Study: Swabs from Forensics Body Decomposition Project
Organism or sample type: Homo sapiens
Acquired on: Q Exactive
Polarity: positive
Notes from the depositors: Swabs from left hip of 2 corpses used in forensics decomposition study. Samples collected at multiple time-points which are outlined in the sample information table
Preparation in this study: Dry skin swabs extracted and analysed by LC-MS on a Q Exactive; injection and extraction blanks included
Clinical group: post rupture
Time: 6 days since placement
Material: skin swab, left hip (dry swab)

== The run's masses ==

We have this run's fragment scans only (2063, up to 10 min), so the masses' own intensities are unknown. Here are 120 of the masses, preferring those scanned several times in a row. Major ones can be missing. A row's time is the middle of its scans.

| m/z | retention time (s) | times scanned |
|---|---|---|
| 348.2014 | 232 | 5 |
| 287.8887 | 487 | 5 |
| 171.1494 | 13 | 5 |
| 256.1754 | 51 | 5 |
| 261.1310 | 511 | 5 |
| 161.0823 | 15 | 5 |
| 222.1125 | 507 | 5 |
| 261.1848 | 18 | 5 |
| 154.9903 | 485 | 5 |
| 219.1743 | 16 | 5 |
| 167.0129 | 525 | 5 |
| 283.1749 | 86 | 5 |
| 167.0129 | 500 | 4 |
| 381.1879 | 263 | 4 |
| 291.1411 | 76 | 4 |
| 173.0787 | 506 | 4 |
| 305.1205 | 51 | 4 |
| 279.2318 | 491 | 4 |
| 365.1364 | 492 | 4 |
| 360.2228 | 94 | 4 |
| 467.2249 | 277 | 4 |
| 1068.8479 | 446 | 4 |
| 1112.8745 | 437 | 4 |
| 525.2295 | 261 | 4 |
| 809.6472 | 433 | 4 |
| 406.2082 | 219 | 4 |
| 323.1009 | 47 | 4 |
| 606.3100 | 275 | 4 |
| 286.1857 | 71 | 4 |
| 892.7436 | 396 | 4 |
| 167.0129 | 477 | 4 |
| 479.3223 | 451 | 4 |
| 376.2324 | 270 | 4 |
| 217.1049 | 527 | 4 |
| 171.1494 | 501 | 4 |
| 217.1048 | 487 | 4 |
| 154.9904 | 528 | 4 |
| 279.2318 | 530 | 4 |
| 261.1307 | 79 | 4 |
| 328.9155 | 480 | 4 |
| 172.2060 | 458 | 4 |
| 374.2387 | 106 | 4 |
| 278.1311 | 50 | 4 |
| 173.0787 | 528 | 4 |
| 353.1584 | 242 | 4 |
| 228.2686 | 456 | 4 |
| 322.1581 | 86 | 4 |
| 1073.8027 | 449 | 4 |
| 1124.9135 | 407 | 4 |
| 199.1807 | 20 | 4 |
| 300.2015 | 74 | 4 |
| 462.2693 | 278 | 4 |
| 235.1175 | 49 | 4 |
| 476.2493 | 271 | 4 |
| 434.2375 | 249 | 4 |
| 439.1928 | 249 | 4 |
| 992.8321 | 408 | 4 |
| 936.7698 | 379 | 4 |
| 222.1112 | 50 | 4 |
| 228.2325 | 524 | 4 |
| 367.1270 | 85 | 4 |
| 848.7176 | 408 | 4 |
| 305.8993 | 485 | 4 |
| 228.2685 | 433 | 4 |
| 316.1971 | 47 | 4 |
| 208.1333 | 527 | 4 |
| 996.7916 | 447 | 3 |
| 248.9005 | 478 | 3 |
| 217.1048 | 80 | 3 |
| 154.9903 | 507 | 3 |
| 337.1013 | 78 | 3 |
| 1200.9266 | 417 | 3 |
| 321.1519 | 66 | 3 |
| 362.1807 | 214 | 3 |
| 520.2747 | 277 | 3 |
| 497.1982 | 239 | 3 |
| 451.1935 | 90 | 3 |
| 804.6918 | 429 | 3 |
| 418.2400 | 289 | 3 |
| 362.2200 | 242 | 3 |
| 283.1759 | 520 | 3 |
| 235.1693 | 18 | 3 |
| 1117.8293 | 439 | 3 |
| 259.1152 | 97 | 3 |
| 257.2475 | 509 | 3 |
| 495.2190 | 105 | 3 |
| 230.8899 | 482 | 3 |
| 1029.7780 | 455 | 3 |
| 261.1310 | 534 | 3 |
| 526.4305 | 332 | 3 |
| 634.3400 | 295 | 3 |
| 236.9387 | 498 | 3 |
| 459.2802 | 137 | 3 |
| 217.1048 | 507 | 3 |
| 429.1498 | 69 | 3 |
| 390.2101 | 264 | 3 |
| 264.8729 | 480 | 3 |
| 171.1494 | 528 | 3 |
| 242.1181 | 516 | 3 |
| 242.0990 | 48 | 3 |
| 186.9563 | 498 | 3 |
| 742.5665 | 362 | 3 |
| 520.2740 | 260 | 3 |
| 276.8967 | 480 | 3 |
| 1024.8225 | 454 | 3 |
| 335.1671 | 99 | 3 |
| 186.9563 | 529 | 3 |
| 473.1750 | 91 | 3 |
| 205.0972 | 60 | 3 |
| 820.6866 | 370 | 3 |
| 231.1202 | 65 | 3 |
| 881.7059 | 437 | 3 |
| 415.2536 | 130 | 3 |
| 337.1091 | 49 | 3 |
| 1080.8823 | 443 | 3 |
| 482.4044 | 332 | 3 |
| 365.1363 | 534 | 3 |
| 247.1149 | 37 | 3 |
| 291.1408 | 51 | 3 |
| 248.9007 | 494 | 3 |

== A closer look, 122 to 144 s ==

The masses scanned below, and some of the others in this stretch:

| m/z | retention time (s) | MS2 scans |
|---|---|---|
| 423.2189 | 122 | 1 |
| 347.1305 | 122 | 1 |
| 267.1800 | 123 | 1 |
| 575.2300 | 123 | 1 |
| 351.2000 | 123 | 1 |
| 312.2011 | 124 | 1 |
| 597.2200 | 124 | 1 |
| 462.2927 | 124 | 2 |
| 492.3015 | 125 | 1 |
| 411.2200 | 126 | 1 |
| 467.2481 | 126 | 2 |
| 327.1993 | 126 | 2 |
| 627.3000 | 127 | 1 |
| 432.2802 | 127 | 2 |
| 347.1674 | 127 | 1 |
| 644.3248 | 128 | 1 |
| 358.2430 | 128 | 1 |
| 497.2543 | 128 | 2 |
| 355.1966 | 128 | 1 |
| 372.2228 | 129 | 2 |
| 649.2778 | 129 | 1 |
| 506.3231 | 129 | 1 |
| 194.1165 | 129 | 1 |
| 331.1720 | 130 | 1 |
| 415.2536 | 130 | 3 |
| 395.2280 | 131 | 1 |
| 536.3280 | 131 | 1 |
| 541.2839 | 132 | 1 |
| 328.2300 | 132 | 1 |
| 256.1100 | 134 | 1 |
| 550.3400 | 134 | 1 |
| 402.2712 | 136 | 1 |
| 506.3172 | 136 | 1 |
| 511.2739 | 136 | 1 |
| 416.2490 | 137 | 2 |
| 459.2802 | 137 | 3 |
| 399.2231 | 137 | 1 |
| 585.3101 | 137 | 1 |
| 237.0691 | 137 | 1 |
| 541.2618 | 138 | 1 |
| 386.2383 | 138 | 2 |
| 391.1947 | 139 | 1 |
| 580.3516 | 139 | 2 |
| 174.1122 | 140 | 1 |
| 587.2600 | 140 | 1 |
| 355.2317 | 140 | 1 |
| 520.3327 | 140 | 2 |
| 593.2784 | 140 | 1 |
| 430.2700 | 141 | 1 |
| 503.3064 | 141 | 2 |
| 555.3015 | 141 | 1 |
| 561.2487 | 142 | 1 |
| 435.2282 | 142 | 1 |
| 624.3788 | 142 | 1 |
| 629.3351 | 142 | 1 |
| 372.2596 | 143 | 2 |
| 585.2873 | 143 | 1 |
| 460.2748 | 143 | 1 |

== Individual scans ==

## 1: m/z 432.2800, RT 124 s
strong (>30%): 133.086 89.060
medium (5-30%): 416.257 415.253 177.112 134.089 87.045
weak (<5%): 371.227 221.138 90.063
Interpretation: Likely Nonaethylene glycol, OCCOCCOCCOCCOCCOCCOCCOCCOCCO (C18H38O10, [M+NH4]+). Estimated probability 0.88.
Fragment ions: m/z 87.045 C4H7O2+; m/z 89.060 C4H9O2+ (piece *CCOCCO); m/z 415.253 C18H39O10+
Ranked candidates for C18H38O10 [M+NH4]+: Nonaethylene glycol, OCCOCCOCCOCCOCCOCCOCCOCCOCCO (88%); not listed (12%)

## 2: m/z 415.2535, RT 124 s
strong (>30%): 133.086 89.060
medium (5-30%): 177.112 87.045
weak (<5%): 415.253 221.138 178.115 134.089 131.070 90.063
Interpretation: Appears at about the same time as scan 1, and together they fit one molecule, C18H38O10, as [M+NH4]+ there and [M+H]+ here. Formula C18H38O10, ion [M+H]+. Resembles Nonaethylene glycol (OCCOCCOCCOCCOCCOCCOCCOCCOCCO) but not peak for peak; possibly an isomer.
Fragment ions: m/z 87.045 C4H7O2+; m/z 89.060 C4H9O2+; m/z 131.070 C6H11O3+; m/z 221.138 C10H21O5+; m/z 415.253 precursor

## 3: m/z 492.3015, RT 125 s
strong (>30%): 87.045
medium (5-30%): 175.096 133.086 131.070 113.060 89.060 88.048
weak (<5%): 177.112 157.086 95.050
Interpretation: [M+NH4]+ of C20H42O12; a weak lead is OCCOCCOCCOCCOCCOOCCOCCOCCOCCOCCO or something close to it. Estimated probability 0.52.
Fragment ions: m/z 87.045 C4H7O2+; m/z 89.060 C4H9O2+; m/z 95.050 C6H7O+; m/z 113.060 C6H9O2+; m/z 131.070 C6H11O3+; m/z 157.086 C8H13O3+; m/z 175.096 C8H15O4+
Ranked candidates for C20H42O12 [M+NH4]+: OCCOCCOCCOCCOCCOOCCOCCOCCOCCOCCO (20%); not listed (80%)

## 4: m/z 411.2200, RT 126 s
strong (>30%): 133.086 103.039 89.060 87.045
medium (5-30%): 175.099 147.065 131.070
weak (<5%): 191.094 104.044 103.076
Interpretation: C18H35O10+; most likely C18H34O10 as [M+H]+. No structure assigned. Estimated probability 0.90.
Fragment ions: m/z 87.045 C4H7O2+; m/z 89.060 C4H9O2+; m/z 103.039 C4H7O3+; m/z 103.076 C5H11O2+; m/z 131.070 C6H11O3+; m/z 147.065 C6H11O4+; m/z 175.099 C8H15O4+; m/z 191.094 C8H15O5+
Ranked candidates for C18H34O10 [M+H]+: O=C1COCCOCCOCCOCCOCCOCCOCCOCCO1 (in silico) (15%); not listed (85%)

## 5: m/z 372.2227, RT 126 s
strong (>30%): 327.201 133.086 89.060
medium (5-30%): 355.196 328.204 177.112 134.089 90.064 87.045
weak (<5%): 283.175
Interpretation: C15H34NO9+; most likely C15H30O9 as [M+NH4]+. No structure assigned. Estimated probability 0.97.
Fragment ions: m/z 87.045 C4H7O2+; m/z 89.060 C4H9O2+; m/z 327.201 C14H31O8+; m/z 355.196 C15H31O9+
Ranked candidates for C15H30O9 [M+NH4]+: O=C(O)CCOCCOCCOCCOCCOCCOCCO (43%); COC(=O)COCCOCCOCCOCCOCCOCCO (9%); not listed (48%)

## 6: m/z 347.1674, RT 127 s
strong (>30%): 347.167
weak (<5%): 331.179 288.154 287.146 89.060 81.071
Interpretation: C14H28NaO8+; most likely C14H28O8 as [M+Na]+. No structure assigned. Another ion of the same compound would help confirm this. Estimated probability 0.90.
Fragment ions: m/z 81.071 C6H9+; m/z 89.060 C4H9O2+; m/z 287.146 C12H24NaO6+; m/z 347.167 precursor

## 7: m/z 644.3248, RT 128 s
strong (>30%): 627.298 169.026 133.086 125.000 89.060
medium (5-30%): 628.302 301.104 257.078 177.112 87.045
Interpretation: C24H55NO16P+; most likely C24H51O16P as [M+NH4]+. No structure assigned. Estimated probability 0.94.
Fragment ions: m/z 87.045 C4H7O2+; m/z 89.060 C4H9O2+; m/z 125.000 C2H6O4P+; m/z 169.026 C4H10O5P+; m/z 257.078 C8H18O7P+; m/z 627.298 C24H52O16P+
Ranked candidates for C24H51O16P [M+NH4]+: O=P(O)(O)OCCOCCOCCOCCOCCOCCOCCOCCOCCOCCOCCOCCO (in silico) (6%); O=P(O)(OCCOCCOCCOCCOCCOCCO)OCCOCCOCCOCCOCCOCCO (in silico) (4%); not listed (90%)

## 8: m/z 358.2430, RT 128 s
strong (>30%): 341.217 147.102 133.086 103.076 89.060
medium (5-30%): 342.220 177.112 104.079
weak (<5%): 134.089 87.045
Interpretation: Likely COCCOCCOCCOCCOCCOCCOCCO (C15H32O8, [M+NH4]+). Estimated probability 0.76.
Fragment ions: m/z 87.045 C4H7O2+; m/z 89.060 C4H9O2+; m/z 103.076 C5H11O2+ (piece *CCOCCOC); m/z 147.102 C7H15O3+ (piece *CCOCCOCCOC); m/z 341.217 C15H33O8+
Ranked candidates for C15H32O8 [M+NH4]+: COCCOCCOCCOCCOCCOCCOCCO (76%); not listed (24%)

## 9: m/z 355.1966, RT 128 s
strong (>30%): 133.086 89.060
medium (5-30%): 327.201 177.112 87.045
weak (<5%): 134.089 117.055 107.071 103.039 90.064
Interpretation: Elutes with scan 5, and the two masses fit one molecule, C15H30O9, as [M+NH4]+ there and [M+H]+ here. So this ion is probably C15H31O9+.
Fragment ions: m/z 87.045 C4H7O2+; m/z 89.060 C4H9O2+; m/z 327.201 C14H31O8+

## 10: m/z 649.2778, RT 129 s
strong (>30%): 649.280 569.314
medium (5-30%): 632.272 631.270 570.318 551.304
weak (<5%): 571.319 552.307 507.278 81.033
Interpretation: Elutes with scan 7, and together they fit one molecule, C24H51O16P, as [M+NH4]+ there and [M+Na]+ here. So this ion is probably C24H51NaO16P+.
Fragment ions: m/z 507.278 C22H44NaO11+; m/z 551.304 C24H48NaO12+; m/z 569.314 C24H50NaO13+; m/z 631.270 C24H49NaO15P+; m/z 649.280 precursor
Ranked candidates for C24H51O16P [M+Na]+: O=P(O)(O)OCCOCCOCCOCCOCCOCCOCCOCCOCCOCCOCCOCCO (in silico) (21%); not listed (79%)

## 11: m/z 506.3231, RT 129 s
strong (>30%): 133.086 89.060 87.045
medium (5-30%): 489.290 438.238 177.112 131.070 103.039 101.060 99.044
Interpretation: C21H48NO12+; most likely C21H44O12 as [M+NH4]+. No structure assigned. Estimated probability 0.96.
Fragment ions: m/z 87.045 C4H7O2+; m/z 89.060 C4H9O2+; m/z 99.044 C5H7O2+; m/z 101.060 C5H9O2+; m/z 103.039 C4H7O3+; m/z 131.070 C6H11O3+; m/z 489.290 C21H45O12+

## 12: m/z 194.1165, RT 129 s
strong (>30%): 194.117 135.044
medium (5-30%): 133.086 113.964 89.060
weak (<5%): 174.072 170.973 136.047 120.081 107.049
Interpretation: Composition C11H16NO2+; not identified further. Estimated probability 0.99.
Fragment ions: m/z 107.049 C7H7O+; m/z 120.081 C8H10N+; m/z 135.044 C8H7O2+; m/z 194.117 precursor

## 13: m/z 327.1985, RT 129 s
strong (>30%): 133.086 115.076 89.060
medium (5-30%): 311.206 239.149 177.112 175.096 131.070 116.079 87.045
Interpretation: Best ion formula, uncertain: C18H31O3S+. Estimated probability 0.66.
Fragment ions: m/z 87.045 C4H7O2+; m/z 115.076 C6H11O2+; m/z 131.070 C6H11O3+; m/z 239.149 C14H23OS+

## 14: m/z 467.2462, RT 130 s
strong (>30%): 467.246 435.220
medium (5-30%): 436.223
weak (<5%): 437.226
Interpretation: C19H40NaO11+; most likely C19H40O11 as [M+Na]+. No structure assigned. Another ion of the same compound would help confirm this. Estimated probability 0.70.
Fragment ions: m/z 435.220 C18H36NaO10+; m/z 467.246 precursor

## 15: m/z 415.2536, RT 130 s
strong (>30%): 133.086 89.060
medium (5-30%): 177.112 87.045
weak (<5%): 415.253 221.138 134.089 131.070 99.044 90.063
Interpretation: Elutes with scan 1, and the two masses fit one molecule, C18H38O10, as [M+NH4]+ there and [M+H]+ here. Tentative: Nonaethylene glycol (C18H38O10, [M+H]+), OCCOCCOCCOCCOCCOCCOCCOCCOCCO, or a close isomer.
Fragment ions: m/z 87.045 C4H7O2+; m/z 89.060 C4H9O2+; m/z 131.070 C6H11O3+; m/z 221.138 C10H21O5+; m/z 415.253 precursor

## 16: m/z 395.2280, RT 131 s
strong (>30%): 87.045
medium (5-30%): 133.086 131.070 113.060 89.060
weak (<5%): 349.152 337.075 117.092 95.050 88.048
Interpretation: C18H35O9+; most likely C18H34O9 as [M+H]+. No structure assigned. Estimated probability 0.84.
Fragment ions: m/z 87.045 C4H7O2+; m/z 89.060 C4H9O2+; m/z 113.060 C6H9O2+; m/z 131.070 C6H11O3+
Ranked candidates for C18H34O9 [M+H]+: C=COCCOCCOCCOCCOCCOCCOCCOC(C)=O (17%); C=COCCOCCOCCOCCOCCOCCOCCC(=O)OC (5%); C#COCCOCCOCCOCCOCCOCCOCCOCCO (4%); CC(=O)OCCOCCOCCOCCOCCOCC1COC(C)(C)O1 (in silico) (3%); not listed (71%)

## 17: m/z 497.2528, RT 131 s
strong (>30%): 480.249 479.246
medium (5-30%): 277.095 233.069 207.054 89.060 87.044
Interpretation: Elutes with scan 3, and the two masses fit one molecule, C20H42O12, as [M+NH4]+ there and [M+Na]+ here. From this scan alone: Neutral losses: H2O to 479.246. By mass alone: 89.060 C4H9O2+, 87.044 C4H7O2+. Tentative formulas, best first: C30H33N4O3+ 0.11.

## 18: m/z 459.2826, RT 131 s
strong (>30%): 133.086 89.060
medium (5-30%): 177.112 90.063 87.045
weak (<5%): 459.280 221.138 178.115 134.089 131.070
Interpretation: Level 3: C20H42O11 | [M+H]+ | decaethylene glycol or isomer | OCCOCCOCCOCCOCCOCCOCCOCCOCCOCCO.
Fragment ions: m/z 87.045 C4H7O2+; m/z 89.060 C4H9O2+; m/z 131.070 C6H11O3+; m/z 221.138 C10H21O5+; m/z 459.280 precursor

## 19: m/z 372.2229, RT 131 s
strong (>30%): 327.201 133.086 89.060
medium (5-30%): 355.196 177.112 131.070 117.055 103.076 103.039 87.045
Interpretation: C15H34NO9+; most likely C15H30O9 as [M+NH4]+. No structure assigned. Estimated probability 0.97. Class: Carboxylic acids and derivatives.
Fragment ions: m/z 87.045 C4H7O2+; m/z 89.060 C4H9O2+; m/z 103.039 C4H7O3+; m/z 103.076 C5H11O2+; m/z 117.055 C5H9O3+; m/z 131.070 C6H11O3+; m/z 327.201 C14H31O8+; m/z 355.196 C15H31O9+
Ranked candidates for C15H30O9 [M+NH4]+: O=C(O)CCOCCOCCOCCOCCOCCOCCO (43%); COC(=O)COCCOCCOCCOCCOCCOCCO (9%); not listed (48%)

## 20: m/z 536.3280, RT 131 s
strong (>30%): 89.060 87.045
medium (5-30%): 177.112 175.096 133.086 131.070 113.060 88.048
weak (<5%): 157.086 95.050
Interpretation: C22H50NO13+; most likely C22H46O13 as [M+NH4]+. No structure assigned. Estimated probability 0.84.
Fragment ions: m/z 87.045 C4H7O2+; m/z 89.060 C4H9O2+; m/z 95.050 C6H7O+; m/z 113.060 C6H9O2+; m/z 131.070 C6H11O3+; m/z 157.086 C8H13O3+; m/z 175.096 C8H15O4+

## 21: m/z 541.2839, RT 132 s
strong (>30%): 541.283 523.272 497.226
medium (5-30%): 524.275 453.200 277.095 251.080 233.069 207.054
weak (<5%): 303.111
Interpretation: Appears at about the same time as scan 20, and together they fit one molecule, C22H46O13, as [M+NH4]+ there and [M+Na]+ here. The ion is then C22H46NaO13+.
Fragment ions: m/z 277.095 C11H17O8+; m/z 453.200 C17H34NaO12+; m/z 497.226 C19H38NaO13+; m/z 523.272 C22H44NaO12+; m/z 541.283 precursor

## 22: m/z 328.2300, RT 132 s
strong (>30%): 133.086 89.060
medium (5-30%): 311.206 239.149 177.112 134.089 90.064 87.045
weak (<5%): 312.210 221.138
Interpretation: C14H34NO7+; most likely C14H30O7 as [M+NH4]+. No structure assigned. Estimated probability 0.92. Class: Organooxygen compounds.
Fragment ions: m/z 87.045 C4H7O2+; m/z 89.060 C4H9O2+; m/z 239.149 C10H23O6+; m/z 311.206 C14H31O7+
Ranked candidates for C14H30O7 [M+NH4]+: CCOCCOCCOCCOCCOCCOCCO (48%); CCC(O)COCCOCCOCCOCCOCCO (3%); not listed (49%)

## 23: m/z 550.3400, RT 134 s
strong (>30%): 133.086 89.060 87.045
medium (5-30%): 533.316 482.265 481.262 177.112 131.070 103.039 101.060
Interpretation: C23H52NO13+; most likely C23H48O13 as [M+NH4]+. No structure assigned. A better scan would help confirm this. Estimated probability 0.80.
Fragment ions: m/z 87.045 C4H7O2+; m/z 89.060 C4H9O2+; m/z 101.060 C5H9O2+; m/z 103.039 C4H7O3+; m/z 131.070 C6H11O3+; m/z 533.316 C23H49O13+

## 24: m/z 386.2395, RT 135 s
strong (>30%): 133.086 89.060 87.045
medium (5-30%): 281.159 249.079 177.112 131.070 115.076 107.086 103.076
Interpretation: C16H36NO9+; most likely C16H32O9 as [M+NH4]+. No structure assigned. A better scan would help confirm this. Estimated probability 0.93.
Fragment ions: m/z 87.045 C4H7O2+; m/z 89.060 C4H9O2+; m/z 103.076 C5H11O2+; m/z 107.086 C8H11+; m/z 115.076 C6H11O2+; m/z 131.070 C6H11O3+; m/z 281.159 C12H25O7+

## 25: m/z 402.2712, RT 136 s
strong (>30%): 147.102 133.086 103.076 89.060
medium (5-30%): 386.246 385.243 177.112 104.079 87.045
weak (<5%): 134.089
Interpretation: Likely COCCOCCOCCOCCOCCOCCOCCOCCO (C17H36O9, [M+NH4]+). Estimated probability 0.77. Class: Organooxygen compounds.
Fragment ions: m/z 87.045 C4H7O2+; m/z 89.060 C4H9O2+; m/z 103.076 C5H11O2+ (piece *CCOCCOC); m/z 147.102 C7H15O3+ (piece *CCOCCOCCOC); m/z 385.243 C17H37O9+
Ranked candidates for C17H36O9 [M+NH4]+: COCCOCCOCCOCCOCCOCCOCCOCCO (77%); not listed (23%)

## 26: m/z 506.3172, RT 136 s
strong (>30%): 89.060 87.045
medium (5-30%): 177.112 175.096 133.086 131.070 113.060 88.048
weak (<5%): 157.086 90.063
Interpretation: Best ion formula, uncertain: C21H48NO12+. Estimated probability 0.69.
Fragment ions: m/z 87.045 C4H7O2+; m/z 89.060 C4H9O2+; m/z 113.060 C6H9O2+; m/z 131.070 C6H11O3+; m/z 157.086 C8H13O3+; m/z 175.096 C8H15O4+
Ranked candidates for C21H44O12 [M+NH4]+: OCCOCCOCC(COCCOCCO)(COCCOCCO)COCCOCCO (10%); COC(O)COCCOCCOCCOCCOCCOCCOCCOCCOCCO (5%); not listed (85%)

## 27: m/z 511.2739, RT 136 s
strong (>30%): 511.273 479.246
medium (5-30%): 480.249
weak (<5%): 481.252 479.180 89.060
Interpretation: C21H44NaO12+; most likely C21H44O12 as [M+Na]+. No structure assigned. Another ion of the same compound would help confirm this. Estimated probability 0.77.
Fragment ions: m/z 479.246 C20H40NaO11+; m/z 511.273 precursor

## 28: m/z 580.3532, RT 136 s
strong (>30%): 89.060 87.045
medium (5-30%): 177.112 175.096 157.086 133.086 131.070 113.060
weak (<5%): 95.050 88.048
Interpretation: Best ion formula, uncertain: C24H54NO14+. Estimated probability 0.66. Class: Organooxygen compounds.
Fragment ions: m/z 87.045 C4H7O2+; m/z 89.060 C4H9O2+; m/z 95.050 C6H7O+; m/z 113.060 C6H9O2+; m/z 131.070 C6H11O3+; m/z 157.086 C8H13O3+; m/z 175.096 C8H15O4+
Ranked candidates for C24H50O14 [M+NH4]+: OCCOCCOCCOCCOCCOCCOCCOCCOCCOCCOCCOCCOO (20%); OCCOCCOCCOCCOCCOCCOOCCOCCOCCOCCOCCOCCO (4%); not listed (76%)

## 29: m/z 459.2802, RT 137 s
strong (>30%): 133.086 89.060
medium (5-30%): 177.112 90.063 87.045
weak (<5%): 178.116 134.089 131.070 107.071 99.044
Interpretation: Tentative: decaethylene glycol (C20H42O11, [M+H]+), OCCOCCOCCOCCOCCOCCOCCOCCOCCOCCO, or a close isomer.
Fragment ions: m/z 87.045 C4H7O2+; m/z 89.060 C4H9O2+; m/z 107.071 C4H11O3+; m/z 131.070 C6H11O3+

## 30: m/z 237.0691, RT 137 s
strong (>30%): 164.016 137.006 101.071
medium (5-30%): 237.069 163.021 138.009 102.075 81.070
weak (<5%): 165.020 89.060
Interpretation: C11H13N2O2S+; most likely C11H12N2O2S as [M+H]+. No structure assigned. Estimated probability 0.78.
Fragment ions: m/z 81.070 C6H9+; m/z 101.071 C4H9N2O+; m/z 137.006 C7H5OS+; m/z 163.021 C9H7OS+; m/z 164.016 C8H6NOS+; m/z 237.069 precursor

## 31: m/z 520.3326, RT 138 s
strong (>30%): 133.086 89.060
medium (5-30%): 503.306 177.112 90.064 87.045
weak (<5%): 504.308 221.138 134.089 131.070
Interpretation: C22H46O12, seen as [M+NH4]+. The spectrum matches undecaethylene glycol, OCCOCCOCCOCCOCCOCCOCCOCCOCCOCCOCCO (MSI level 2). A positional isomer or stereoisomer could give the same spectrum.
Fragment ions: m/z 87.045 C4H7O2+; m/z 89.060 C4H9O2+ (piece *CCOCCO); m/z 131.070 C6H11O3+; m/z 221.138 C10H21O5+ (piece *CCOCCOCCOCCOCCO); m/z 503.306 C22H47O12+

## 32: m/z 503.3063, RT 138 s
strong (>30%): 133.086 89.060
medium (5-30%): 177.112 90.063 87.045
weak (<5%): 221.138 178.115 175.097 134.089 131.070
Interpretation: Comes out with scan 31, and together they fit one molecule, C22H46O12, as [M+NH4]+ there and [M+H]+ here. [M+H]+, C22H46O12, OCCOCCOCCOCCOCCOCCOCCOCCOCCOCCOCCO, undecaethylene glycol [level 2].
Fragment ions: m/z 87.045 C4H7O2+; m/z 89.060 C4H9O2+ (piece *CCOCCO); m/z 131.070 C6H11O3+; m/z 175.097 C8H15O4+; m/z 221.138 C10H21O5+ (piece *CCOCCOCCOCCOCCO)

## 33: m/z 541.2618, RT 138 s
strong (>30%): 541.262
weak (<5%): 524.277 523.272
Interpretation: Elutes with scan 31, and together they fit one molecule, C22H46O12, as [M+NH4]+ there and [M+K]+ here. The ion is then C22H46KO12+.

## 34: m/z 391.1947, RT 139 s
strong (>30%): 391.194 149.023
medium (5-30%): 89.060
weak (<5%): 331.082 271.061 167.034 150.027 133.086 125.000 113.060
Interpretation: Elutes with scan 24, and the two masses fit one molecule, C16H32O9, as [M+NH4]+ there and [M+Na]+ here. Without that clue: Best ion formula, uncertain: C25H27O4+. A better scan would help confirm this. Estimated probability 0.70.
Fragment ions: m/z 113.060 C6H9O2+; m/z 149.023 C8H5O3+; m/z 167.034 C8H7O4+; m/z 391.194 precursor

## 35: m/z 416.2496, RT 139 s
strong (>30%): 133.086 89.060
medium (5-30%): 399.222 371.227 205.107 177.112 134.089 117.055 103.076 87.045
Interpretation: C17H38NO10+; most likely C17H34O10 as [M+NH4]+. No structure assigned. Estimated probability 0.91.
Fragment ions: m/z 87.045 C4H7O2+; m/z 89.060 C4H9O2+; m/z 103.076 C5H11O2+; m/z 117.055 C5H9O3+; m/z 205.107 C9H17O5+; m/z 371.227 C16H35O9+; m/z 399.222 C17H35O10+
Ranked candidates for C17H34O10 [M+NH4]+: O=COCCOCCOCCOCCOCCOCCOCCOCCO (in silico) (20%); not listed (80%)

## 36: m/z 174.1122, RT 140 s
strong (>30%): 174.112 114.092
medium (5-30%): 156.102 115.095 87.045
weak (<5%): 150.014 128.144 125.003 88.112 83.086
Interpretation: C8H16NO3+; most likely C8H15NO3 as [M+H]+. No structure assigned. Estimated probability 0.94.
Fragment ions: m/z 87.045 C4H7O2+; m/z 88.112 C5H14N+; m/z 114.092 C6H12NO+; m/z 156.102 C8H14NO2+; m/z 174.112 precursor
Ranked candidates for C8H15NO3 [M+H]+: 3-(3-methylbutylamino)-3-oxopropanoic acid, CC(C)CCNC(=O)CC(=O)O (11%); 3-oxo-3-(pentylamino)propanoic acid, CCCCCNC(=O)CC(=O)O (5%); not listed (84%)

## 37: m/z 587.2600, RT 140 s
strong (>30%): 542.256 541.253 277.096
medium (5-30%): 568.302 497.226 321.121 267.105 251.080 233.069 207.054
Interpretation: Neutral losses: CH2O2 to 541.253. Tentative formulas, best first: C30H39N2O10+ 0.28.

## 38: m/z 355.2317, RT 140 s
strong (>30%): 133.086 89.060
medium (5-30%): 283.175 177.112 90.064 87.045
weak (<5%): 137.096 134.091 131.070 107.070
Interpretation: Best ion formula, uncertain: C23H31O3+. Estimated probability 0.64.
Fragment ions: m/z 87.045 C4H7O2+

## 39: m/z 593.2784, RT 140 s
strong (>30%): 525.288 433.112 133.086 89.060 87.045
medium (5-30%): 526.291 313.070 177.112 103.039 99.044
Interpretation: By mass alone: 89.060 C4H9O2+, 87.045 C4H7O2+.

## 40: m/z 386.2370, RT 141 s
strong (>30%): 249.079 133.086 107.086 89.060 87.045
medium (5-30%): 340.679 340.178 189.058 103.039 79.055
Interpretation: C16H36NO9+; most likely C16H32O9 as [M+NH4]+. No structure assigned. A better scan would help confirm this. Estimated probability 0.93.
Fragment ions: m/z 79.055 C6H7+; m/z 87.045 C4H7O2+; m/z 89.060 C4H9O2+; m/z 103.039 C4H7O3+; m/z 107.086 C8H11+

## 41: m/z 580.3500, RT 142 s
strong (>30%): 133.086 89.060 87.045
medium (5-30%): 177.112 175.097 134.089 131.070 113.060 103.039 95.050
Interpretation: Best ion formula, uncertain: C24H54NO14+. Estimated probability 0.66.
Fragment ions: m/z 87.045 C4H7O2+; m/z 89.060 C4H9O2+; m/z 95.050 C6H7O+; m/z 103.039 C4H7O3+; m/z 113.060 C6H9O2+; m/z 131.070 C6H11O3+; m/z 175.097 C8H15O4+
Ranked candidates for C24H50O14 [M+NH4]+: OCCOCCOCCOCCOCCOCCOCCOCCOCCOCCOCCOCCOO (20%); OCCOCCOCCOCCOCCOCCOOCCOCCOCCOCCOCCOCCO (4%); not listed (76%)

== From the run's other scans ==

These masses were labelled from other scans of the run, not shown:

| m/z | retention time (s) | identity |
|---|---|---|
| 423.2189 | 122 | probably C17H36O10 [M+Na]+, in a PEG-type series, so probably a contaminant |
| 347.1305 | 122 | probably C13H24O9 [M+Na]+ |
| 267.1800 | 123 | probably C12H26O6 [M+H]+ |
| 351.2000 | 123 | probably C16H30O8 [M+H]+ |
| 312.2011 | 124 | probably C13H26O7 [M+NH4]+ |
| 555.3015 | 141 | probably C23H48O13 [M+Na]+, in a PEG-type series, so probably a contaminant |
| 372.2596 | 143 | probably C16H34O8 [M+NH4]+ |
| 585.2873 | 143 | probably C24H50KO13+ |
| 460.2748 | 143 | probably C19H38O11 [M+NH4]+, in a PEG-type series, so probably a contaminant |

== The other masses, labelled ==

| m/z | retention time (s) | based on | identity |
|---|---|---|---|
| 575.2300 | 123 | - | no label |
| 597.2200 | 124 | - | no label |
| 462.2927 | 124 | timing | probably [M+NH4]+ of the molecule that gives 467.2481 (C19H40O11), in a PEG-type series, so probably a contaminant |
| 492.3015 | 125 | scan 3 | tentatively OCCOCCOCCOCCOCCOOCCOCCOCCOCCOCCO or an isomer, C20H42O12 [M+NH4]+, usually a lab contaminant |
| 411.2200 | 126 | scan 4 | probably C18H34O10 [M+H]+ |
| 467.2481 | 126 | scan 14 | probably C19H40O11 [M+Na]+, in a PEG-type series, so probably a contaminant |
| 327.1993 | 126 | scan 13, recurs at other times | tentatively C18H31O3S+ (perhaps background, or a peak's tail) |
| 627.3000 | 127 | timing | probably [M+H]+ of the molecule that gives 644.3248 (C24H51O16P) |
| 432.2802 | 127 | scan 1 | likely Nonaethylene glycol, C18H38O10 [M+NH4]+, usually a lab contaminant |
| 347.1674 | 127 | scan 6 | probably C14H28O8 [M+Na]+ |
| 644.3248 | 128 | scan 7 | probably C24H51O16P [M+NH4]+ |
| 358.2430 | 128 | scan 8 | likely COCCOCCOCCOCCOCCOCCOCCO, C15H32O8 [M+NH4]+, usually a lab contaminant |
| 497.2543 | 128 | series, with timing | probably [M+Na]+ of the molecule that gives 492.3015 (tentatively OCCOCCOCCOCCOCCOOCCOCCOCCOCCOCCO or an isomer), usually a lab contaminant |
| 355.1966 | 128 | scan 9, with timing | probably [M+H]+ of the molecule that gives 372.2228 (C15H30O9), in a PEG-type series, so probably a contaminant |
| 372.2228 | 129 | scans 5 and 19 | probably C15H30O9 [M+NH4]+, in a PEG-type series, so probably a contaminant |
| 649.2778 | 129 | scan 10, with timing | probably [M+Na]+ of the molecule that gives 644.3248 (C24H51O16P) |
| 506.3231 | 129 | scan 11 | probably C21H44O12 [M+NH4]+ |
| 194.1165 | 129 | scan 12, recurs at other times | C11H16NO2+ (perhaps background, or a peak's tail) |
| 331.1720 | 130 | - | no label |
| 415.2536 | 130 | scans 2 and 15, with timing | probably [M+H]+ of the molecule that gives 432.2802 (likely Nonaethylene glycol), usually a lab contaminant |
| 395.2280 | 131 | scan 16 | probably C18H34O9 [M+H]+ |
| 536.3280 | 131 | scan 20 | probably C22H46O13 [M+NH4]+, in a PEG-type series, so probably a contaminant |
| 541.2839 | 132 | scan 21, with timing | probably [M+Na]+ of the molecule that gives 536.3280 (C22H46O13), in a PEG-type series, so probably a contaminant |
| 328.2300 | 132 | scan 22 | probably C14H30O7 [M+NH4]+ |
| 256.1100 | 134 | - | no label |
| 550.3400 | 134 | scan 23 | probably C23H48O13 [M+NH4]+, in a PEG-type series, so probably a contaminant |
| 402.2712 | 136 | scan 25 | likely COCCOCCOCCOCCOCCOCCOCCOCCO, C17H36O9 [M+NH4]+, usually a lab contaminant |
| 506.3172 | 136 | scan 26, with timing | probably [M+NH4]+ of the molecule that gives 511.2739 (C21H44O12), in a PEG-type series, so probably a contaminant |
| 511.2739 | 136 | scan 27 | probably C21H44O12 [M+Na]+, in a PEG-type series, so probably a contaminant |
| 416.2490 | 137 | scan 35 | probably C17H34O10 [M+NH4]+, in a PEG-type series, so probably a contaminant |
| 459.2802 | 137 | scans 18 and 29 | tentatively decaethylene glycol or an isomer, C20H42O11 [M+H]+, usually a lab contaminant |
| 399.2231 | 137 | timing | probably [M+H]+ of the molecule that gives 416.2490 (C17H34O10), in a PEG-type series, so probably a contaminant |
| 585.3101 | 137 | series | likely an ethoxylated polymer, one of a series 44.026 Da apart in neutral mass |
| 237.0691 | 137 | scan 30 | probably C11H12N2O2S [M+H]+ |
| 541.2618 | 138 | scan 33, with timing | probably [M+K]+ of the molecule that gives 503.3064 (putatively undecaethylene glycol), usually a lab contaminant |
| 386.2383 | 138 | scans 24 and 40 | probably C16H32O9 [M+NH4]+, in a PEG-type series, so probably a contaminant |
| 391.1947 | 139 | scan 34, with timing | tentatively C25H27O4+, though it may just be [M+Na]+ of the molecule that gives 386.2383 (C16H32O9) |
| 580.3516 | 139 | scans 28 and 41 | tentatively C24H54NO14+, in a PEG-type series, so probably a contaminant |
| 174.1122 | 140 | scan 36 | probably C8H15NO3 [M+H]+ |
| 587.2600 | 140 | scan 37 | no label |
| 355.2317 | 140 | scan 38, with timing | tentatively C23H31O3+, though it may just be [M+H]+ of the molecule that gives 372.2596 (C16H34O8) |
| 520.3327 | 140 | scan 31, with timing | probably [M+NH4]+ of the molecule that gives 503.3064 (putatively undecaethylene glycol), usually a lab contaminant |
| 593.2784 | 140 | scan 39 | no label |
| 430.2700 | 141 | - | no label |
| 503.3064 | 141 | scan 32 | putatively undecaethylene glycol, C22H46O12 [M+H]+, usually a lab contaminant |
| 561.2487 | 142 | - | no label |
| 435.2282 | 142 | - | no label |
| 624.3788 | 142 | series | likely an ethoxylated polymer, one of a series 44.026 Da apart in neutral mass |
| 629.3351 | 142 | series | likely an ethoxylated polymer, one of a series 44.026 Da apart in neutral mass |

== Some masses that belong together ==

- At 125 s, 2 masses probably come from one molecule, tentatively OCCOCCOCCOCCOCCOOCCOCCOCCOCCOCCO or an isomer (C20H42O12), usually a lab contaminant: 492.3015 [M+NH4]+ and 497.2543 [M+Na]+.
- At 126 s, 2 masses probably come from one molecule, C19H40O11, in a PEG-type series, so probably a contaminant: 467.2481 [M+Na]+ and 462.2927 [M+NH4]+.
- At 127 s, 2 masses probably come from one molecule, likely Nonaethylene glycol (C18H38O10), usually a lab contaminant: 432.2802 [M+NH4]+ and 415.2536 [M+H]+.
- At 128 s, 3 masses probably come from one molecule, C24H51O16P: 644.3248 [M+NH4]+, 627.3000 [M+H]+ and 649.2778 [M+Na]+.
- At 129 s, 2 masses probably come from one molecule, C15H30O9, in a PEG-type series, so probably a contaminant: 372.2228 [M+NH4]+ and 355.1966 [M+H]+.
- At 131 s, 2 masses probably come from one molecule, C22H46O13, in a PEG-type series, so probably a contaminant: 536.3280 [M+NH4]+ and 541.2839 [M+Na]+.
- At 136 s, 2 masses probably come from one molecule, C21H44O12, in a PEG-type series, so probably a contaminant: 511.2739 [M+Na]+ and 506.3172 [M+NH4]+.
- At 137 s, 2 masses probably come from one molecule, C17H34O10, in a PEG-type series, so probably a contaminant: 416.2490 [M+NH4]+ and 399.2231 [M+H]+.
- At 141 s, 3 masses probably come from one molecule, putatively undecaethylene glycol (C22H46O12), usually a lab contaminant: 503.3064 [M+H]+, 520.3327 [M+NH4]+ and 541.2618 [M+K]+.